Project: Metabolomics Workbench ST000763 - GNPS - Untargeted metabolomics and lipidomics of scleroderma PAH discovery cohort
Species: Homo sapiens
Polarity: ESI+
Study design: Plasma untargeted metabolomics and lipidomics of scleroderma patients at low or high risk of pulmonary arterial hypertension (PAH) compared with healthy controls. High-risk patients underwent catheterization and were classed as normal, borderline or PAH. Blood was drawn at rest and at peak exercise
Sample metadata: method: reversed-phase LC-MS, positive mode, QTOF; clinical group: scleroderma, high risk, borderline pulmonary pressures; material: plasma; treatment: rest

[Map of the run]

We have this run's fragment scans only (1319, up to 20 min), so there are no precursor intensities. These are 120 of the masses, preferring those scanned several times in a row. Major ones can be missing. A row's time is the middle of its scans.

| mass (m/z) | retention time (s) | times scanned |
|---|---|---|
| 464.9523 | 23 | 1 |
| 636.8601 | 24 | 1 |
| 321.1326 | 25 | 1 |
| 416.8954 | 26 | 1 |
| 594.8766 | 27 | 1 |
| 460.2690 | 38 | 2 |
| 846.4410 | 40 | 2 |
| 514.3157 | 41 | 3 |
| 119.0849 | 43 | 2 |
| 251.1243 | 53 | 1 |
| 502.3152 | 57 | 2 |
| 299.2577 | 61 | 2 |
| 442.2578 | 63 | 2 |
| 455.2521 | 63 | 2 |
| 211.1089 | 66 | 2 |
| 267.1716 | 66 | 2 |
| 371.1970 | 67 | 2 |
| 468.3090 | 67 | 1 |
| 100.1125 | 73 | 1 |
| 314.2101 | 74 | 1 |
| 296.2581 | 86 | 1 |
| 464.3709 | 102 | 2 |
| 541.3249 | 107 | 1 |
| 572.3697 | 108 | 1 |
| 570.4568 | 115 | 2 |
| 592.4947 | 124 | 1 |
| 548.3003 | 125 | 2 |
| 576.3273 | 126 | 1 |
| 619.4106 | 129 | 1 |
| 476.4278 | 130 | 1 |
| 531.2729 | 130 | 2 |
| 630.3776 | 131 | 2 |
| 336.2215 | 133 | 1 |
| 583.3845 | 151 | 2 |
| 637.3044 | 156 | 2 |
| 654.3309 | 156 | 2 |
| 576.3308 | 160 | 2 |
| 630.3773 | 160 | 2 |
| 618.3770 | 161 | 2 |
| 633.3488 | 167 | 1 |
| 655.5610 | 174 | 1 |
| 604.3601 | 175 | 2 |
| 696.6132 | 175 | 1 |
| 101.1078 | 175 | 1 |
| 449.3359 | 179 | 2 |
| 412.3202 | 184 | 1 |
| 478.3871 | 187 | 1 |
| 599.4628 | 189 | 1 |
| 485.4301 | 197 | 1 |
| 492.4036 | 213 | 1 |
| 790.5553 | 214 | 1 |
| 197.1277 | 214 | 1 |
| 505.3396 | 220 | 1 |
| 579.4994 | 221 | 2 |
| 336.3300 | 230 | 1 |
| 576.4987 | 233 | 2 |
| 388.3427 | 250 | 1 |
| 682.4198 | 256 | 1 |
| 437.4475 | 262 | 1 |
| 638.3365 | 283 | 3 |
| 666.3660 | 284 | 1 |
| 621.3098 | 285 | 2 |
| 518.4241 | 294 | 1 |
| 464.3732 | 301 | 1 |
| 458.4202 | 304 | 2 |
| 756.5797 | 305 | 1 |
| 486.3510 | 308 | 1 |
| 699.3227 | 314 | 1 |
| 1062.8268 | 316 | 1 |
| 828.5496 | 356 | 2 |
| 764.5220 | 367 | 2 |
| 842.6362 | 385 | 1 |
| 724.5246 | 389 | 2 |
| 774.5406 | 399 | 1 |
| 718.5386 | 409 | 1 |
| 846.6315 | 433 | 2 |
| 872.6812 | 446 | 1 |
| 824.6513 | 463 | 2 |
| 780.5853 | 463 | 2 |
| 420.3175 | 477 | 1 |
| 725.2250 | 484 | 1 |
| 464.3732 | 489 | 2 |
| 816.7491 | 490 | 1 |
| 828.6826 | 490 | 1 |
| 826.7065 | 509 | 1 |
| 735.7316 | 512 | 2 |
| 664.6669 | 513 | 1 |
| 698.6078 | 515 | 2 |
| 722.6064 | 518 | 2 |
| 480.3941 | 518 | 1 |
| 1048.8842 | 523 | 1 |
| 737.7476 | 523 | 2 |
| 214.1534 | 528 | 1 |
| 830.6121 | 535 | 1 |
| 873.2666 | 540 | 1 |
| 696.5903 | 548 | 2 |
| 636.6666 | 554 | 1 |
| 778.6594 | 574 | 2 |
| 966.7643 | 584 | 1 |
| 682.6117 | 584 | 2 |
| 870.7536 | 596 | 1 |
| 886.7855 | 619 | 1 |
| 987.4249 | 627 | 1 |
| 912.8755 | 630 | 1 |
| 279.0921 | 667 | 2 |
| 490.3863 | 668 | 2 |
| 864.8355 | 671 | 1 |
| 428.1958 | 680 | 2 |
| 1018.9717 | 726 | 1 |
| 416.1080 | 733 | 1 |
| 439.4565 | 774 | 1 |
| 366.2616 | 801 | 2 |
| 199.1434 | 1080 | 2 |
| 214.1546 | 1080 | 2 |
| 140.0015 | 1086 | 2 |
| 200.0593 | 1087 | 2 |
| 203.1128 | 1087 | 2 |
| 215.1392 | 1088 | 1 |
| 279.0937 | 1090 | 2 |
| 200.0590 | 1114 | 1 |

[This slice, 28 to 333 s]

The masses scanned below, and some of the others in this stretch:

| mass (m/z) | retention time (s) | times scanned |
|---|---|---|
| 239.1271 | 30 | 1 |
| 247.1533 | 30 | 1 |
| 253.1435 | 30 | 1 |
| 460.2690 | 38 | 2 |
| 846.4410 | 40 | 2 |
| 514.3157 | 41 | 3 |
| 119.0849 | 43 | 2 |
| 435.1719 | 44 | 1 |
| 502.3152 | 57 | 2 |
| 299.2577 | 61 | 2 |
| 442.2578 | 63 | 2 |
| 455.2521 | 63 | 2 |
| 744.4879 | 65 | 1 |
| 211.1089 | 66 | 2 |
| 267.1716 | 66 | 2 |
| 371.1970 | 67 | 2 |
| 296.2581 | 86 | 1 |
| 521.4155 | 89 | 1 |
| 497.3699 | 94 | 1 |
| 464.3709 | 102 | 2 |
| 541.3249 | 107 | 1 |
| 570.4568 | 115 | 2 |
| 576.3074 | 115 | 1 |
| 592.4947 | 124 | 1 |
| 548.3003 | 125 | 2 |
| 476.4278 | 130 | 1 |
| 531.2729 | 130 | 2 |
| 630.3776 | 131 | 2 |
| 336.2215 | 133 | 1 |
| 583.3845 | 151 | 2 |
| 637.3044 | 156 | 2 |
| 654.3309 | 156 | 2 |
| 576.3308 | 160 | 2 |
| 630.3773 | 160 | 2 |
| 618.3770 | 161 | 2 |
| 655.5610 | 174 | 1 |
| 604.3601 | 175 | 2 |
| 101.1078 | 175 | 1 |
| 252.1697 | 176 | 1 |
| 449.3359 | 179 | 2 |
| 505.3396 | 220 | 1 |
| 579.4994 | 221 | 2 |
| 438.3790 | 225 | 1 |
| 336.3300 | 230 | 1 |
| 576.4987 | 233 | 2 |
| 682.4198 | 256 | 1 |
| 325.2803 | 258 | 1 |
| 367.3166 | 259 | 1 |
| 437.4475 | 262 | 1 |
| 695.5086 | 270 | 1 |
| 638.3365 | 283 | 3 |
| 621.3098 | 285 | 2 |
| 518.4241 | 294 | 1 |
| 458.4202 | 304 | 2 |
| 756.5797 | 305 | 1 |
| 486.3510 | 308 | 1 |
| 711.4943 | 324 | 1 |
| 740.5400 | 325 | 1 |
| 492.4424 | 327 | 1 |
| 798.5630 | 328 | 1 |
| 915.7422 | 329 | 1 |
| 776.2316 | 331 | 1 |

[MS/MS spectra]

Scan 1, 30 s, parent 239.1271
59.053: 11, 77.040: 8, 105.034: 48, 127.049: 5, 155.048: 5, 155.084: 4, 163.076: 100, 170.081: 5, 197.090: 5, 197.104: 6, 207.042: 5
Likely formula C13H18O4 ([M+H]+, ion C13H19O4+). Confidence 0.93. Likely class: Benzene and substituted derivatives. A better scan would help confirm this.
Peak assignments: m/z 105.034 C7H5O+ (C6H14O3 lost) | m/z 163.076 C10H11O2+ (C3H8O2 lost)

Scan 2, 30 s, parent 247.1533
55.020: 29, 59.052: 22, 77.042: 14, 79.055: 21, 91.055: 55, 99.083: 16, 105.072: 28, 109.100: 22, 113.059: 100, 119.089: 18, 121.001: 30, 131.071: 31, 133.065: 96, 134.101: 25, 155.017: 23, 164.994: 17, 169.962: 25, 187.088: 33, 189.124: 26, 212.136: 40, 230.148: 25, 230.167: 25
Composition C12H23O5+; not identified further. A better scan would help confirm this.

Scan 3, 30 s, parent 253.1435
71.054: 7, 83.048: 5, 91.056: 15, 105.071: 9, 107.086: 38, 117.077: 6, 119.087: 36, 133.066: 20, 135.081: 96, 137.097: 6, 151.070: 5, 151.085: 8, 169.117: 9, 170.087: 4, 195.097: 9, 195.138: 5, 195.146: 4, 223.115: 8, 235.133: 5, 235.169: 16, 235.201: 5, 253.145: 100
Best ion formula, uncertain: C14H21O4+. This spectrum alone may not be enough to confirm it. Confidence 0.62.
Peak assignments: m/z 83.048 C5H7O+ (C9H14O3 lost) | m/z 107.086 C8H11+ (C6H10O4 lost) | m/z 119.087 C9H11+ (C5H10O4 lost) | m/z 135.081 C9H11O+ (C5H10O3 lost) | m/z 195.138 C12H19O2+ (C2H2O2 lost) | m/z 235.133 C14H19O3+ (H2O lost) | m/z 253.145 C14H21O4+ precursor

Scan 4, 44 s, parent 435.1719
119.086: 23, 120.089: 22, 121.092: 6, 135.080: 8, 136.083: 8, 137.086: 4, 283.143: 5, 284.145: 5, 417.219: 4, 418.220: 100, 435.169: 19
Best ion formula, uncertain: C19H33O7P2+. Some main peaks are unassigned, so the spectrum may be mixed.

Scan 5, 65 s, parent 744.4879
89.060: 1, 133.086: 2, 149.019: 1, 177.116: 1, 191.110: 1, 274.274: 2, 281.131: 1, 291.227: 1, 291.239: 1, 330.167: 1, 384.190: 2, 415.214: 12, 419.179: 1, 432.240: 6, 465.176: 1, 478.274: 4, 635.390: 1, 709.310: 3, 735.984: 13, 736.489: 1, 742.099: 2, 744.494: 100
By mass alone: 89.060 C4H9O2+. No confident formula. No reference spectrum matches.

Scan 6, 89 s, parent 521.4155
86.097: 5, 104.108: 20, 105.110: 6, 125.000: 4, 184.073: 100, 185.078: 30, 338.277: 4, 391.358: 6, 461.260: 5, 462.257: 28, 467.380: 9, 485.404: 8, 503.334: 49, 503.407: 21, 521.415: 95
Losses from the precursor: H2O to 503.407. By mass alone: 104.108 C5H14NO+, 86.097 C5H12N+. Possible markers: 104.108 (choline). No confident formula. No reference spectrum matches.

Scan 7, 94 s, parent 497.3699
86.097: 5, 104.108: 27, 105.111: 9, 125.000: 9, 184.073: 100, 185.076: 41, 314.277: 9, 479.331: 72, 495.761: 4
By mass alone: 104.108 C5H14NO+, 86.097 C5H12N+. Possible markers: 104.108 (choline). No confident formula. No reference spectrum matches.

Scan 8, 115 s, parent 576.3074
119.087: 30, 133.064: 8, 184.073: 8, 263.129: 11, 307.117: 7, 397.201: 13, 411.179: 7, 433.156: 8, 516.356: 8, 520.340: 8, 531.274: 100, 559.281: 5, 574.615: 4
By mass alone: 119.087 C9H11+. Ranked ion formulas (unconfirmed): C30H46N3O6S+, score 0.10. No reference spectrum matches.

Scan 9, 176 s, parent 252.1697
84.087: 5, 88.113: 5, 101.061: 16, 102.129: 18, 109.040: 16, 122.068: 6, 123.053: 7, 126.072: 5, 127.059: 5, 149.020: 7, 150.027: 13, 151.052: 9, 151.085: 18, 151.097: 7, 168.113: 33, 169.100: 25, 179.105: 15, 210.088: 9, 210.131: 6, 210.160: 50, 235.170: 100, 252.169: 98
Losses from the precursor: C2H2O to 210.160. By mass alone: 101.061 C5H9O2+, 88.113 C5H14N+. No confident formula. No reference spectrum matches.

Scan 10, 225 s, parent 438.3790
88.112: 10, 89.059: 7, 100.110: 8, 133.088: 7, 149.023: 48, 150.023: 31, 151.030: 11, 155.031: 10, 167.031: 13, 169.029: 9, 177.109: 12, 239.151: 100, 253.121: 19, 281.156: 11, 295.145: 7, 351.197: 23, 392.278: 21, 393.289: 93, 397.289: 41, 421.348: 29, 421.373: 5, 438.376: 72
Best ion formula, uncertain: C23H52NO6+. A better scan would help confirm this.

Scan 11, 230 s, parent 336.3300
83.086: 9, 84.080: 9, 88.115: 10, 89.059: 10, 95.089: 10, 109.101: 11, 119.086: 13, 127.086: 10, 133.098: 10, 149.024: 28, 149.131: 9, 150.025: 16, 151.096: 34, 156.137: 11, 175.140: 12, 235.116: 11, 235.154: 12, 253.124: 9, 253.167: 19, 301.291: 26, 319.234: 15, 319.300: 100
By mass alone: 119.086 C9H11+, 109.101 C8H13+, 89.059 C4H9O2+, 84.080 C5H10N+, 83.086 C6H11+. No confident formula. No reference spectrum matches.

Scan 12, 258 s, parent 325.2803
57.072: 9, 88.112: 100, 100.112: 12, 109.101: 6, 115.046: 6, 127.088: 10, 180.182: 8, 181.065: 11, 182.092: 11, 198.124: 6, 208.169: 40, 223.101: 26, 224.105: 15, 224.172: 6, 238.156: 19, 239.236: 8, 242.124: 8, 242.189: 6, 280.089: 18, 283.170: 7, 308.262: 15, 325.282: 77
By mass alone: 109.101 C8H13+, 100.112 C6H14N+, 88.112 C5H14N+. No confident formula. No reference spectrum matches.

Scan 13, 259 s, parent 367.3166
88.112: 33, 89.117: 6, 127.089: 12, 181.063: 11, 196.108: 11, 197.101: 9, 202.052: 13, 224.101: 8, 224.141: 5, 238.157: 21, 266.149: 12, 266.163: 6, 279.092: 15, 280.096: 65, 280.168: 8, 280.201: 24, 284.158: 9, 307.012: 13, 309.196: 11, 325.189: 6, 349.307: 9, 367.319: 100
Losses from the precursor: H2O to 349.307. By mass alone: 88.112 C5H14N+. No confident formula. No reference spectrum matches.

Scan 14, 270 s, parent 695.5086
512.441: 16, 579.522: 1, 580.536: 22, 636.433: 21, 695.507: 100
Composition C37H73N2NaO6P+; not identified further. Confidence 0.98. Likely class: Sphingolipids.
Peak assignments: m/z 636.433 C34H64NNaO6P+ (C3H9N lost) | m/z 695.507 C37H73N2NaO6P+ precursor

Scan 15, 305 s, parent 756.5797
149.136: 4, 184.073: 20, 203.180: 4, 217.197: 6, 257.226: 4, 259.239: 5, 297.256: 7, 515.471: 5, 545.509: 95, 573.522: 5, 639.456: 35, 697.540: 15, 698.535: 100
Best ion formula, uncertain: C46H78NO7+. A better scan would help confirm this. Confidence 0.74.
Peak assignments: m/z 203.180 C15H23+ | m/z 257.226 C19H29+ | m/z 545.509 C40H65+ | m/z 573.522 C38H69O3+ (C8H9NO4 lost) | m/z 697.540 C44H73O6+ (C2H5NO lost) | m/z 698.535 C43H72NO6+ (C3H6O lost)

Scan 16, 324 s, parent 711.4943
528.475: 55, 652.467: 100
Best ion formula, uncertain: C42H67N2O7+. Another ion of the same compound would help confirm this. Confidence 0.82.
Peak assignments: m/z 652.467 C41H64O6+•

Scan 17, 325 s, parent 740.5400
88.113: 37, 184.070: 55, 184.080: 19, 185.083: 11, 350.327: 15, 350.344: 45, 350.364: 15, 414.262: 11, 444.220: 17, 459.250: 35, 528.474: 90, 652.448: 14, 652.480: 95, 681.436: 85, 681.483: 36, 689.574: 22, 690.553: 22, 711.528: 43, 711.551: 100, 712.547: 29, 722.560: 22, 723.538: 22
Losses from the precursor: CO to 712.547. By mass alone: 88.113 C5H14N+. No confident formula. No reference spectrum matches.

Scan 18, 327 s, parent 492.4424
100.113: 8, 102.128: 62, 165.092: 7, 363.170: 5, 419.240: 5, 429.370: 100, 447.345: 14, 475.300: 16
Best ion formula, uncertain: C31H58NO3+. Confidence 0.78.
Peak assignments: m/z 165.092 C10H13O2+ | m/z 429.370 C29H49O2+

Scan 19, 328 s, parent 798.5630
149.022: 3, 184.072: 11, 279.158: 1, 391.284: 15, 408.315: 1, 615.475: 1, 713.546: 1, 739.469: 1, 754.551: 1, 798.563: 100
Likely the lipid PC 36:4;O (C44H80NO9P, [M+H]+). Confidence 0.74.
Peak assignments: m/z 184.072 C5H15NO4P+ | m/z 279.158 C16H23O4+ | m/z 391.284 C24H39O4+ | m/z 713.546 C41H78O7P+ (C3H3NO2 lost) | m/z 798.563 C44H81NO9P+ precursor

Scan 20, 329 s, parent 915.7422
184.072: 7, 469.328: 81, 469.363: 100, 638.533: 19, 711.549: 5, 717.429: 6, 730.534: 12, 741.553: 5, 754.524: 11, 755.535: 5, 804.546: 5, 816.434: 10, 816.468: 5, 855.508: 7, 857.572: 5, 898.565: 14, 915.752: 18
Best ion formula, uncertain: C58H100NaO6+. A better scan would help confirm this. Confidence 0.71.
Peak assignments: m/z 469.363 C29H50NaO3+ | m/z 711.549 C43H76NaO6+ | m/z 915.752 C58H100NaO6+ precursor

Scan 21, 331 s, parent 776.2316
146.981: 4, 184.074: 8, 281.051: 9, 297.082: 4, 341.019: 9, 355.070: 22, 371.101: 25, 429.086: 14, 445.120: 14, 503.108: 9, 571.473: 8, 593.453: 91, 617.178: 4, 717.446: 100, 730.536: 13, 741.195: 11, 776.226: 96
Likely siloxane background ion. A better scan would help confirm this. Confidence 0.93.

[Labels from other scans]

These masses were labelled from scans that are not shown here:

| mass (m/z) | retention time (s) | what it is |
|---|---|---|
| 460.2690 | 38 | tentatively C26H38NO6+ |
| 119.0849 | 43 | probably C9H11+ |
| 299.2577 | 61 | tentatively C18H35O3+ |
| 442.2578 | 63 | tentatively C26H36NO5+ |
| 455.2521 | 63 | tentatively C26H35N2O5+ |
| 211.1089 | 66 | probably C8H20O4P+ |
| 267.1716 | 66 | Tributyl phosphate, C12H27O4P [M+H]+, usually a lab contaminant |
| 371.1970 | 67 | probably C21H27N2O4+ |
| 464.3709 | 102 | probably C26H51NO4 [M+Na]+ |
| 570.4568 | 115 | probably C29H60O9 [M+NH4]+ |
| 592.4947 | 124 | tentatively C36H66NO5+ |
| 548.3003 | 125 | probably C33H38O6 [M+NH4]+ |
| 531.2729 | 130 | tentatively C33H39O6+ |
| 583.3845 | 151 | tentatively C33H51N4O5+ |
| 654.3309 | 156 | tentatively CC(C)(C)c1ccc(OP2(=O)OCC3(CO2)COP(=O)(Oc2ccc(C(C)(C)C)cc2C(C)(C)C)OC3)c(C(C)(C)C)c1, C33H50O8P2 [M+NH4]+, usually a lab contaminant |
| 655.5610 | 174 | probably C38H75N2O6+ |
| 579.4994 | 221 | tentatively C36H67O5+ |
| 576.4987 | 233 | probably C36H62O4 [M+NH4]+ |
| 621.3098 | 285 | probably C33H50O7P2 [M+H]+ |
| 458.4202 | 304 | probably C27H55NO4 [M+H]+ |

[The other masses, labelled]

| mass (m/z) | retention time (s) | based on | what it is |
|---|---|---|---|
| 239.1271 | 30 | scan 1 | probably C13H18O4 [M+H]+ |
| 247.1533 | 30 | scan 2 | probably C12H23O5+ |
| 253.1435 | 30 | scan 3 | tentatively C14H21O4+ |
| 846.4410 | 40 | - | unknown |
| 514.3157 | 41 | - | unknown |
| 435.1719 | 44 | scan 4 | tentatively C19H33O7P2+ (the spectrum may be mixed) |
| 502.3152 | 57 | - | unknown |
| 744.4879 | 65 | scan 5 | unknown |
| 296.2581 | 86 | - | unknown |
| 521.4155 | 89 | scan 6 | unknown |
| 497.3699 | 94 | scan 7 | unknown |
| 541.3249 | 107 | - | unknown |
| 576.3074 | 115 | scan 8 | unknown |
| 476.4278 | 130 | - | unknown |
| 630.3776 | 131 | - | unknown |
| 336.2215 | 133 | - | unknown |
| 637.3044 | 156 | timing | probably [M+H]+ of the molecule that gives 654.3309 (C33H50O8P2), usually a lab contaminant |
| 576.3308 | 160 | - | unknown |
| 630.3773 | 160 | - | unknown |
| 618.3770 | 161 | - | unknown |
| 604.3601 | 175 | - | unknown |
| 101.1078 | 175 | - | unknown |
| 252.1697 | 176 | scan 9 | unknown |
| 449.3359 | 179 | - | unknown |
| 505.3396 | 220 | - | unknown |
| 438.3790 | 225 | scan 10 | tentatively C23H52NO6+ |
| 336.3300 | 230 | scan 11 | unknown |
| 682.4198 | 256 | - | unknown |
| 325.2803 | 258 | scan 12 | unknown |
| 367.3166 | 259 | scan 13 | unknown |
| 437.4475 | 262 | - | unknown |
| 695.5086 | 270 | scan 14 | C37H73N2NaO6P+ |
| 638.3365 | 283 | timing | probably [M+NH4]+ of the molecule that gives 621.3098 (C33H50O7P2) |
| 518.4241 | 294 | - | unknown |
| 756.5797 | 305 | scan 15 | tentatively C46H78NO7+ |
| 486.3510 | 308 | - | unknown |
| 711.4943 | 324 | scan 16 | tentatively C42H67N2O7+ |
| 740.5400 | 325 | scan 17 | unknown |
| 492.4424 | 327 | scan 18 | tentatively C31H58NO3+ |
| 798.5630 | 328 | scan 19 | likely PC 36:4;O, C44H80NO9P [M+H]+ |
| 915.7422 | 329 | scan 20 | tentatively C58H100NaO6+ |
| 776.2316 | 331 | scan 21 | probably a siloxane background ion |

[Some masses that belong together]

- At 156 s, 2 masses probably come from one molecule, tentatively CC(C)(C)c1ccc(OP2(=O)OCC3(CO2)COP(=O)(Oc2ccc(C(C)(C)C)cc2C(C)(C)C)OC3)c(C(C)(C)C)c1 (C33H50O8P2), usually a lab contaminant: 654.3309 [M+NH4]+ and 637.3044 [M+H]+.
- At 285 s, 2 masses probably come from one molecule, C33H50O7P2: 621.3098 [M+H]+ and 638.3365 [M+NH4]+.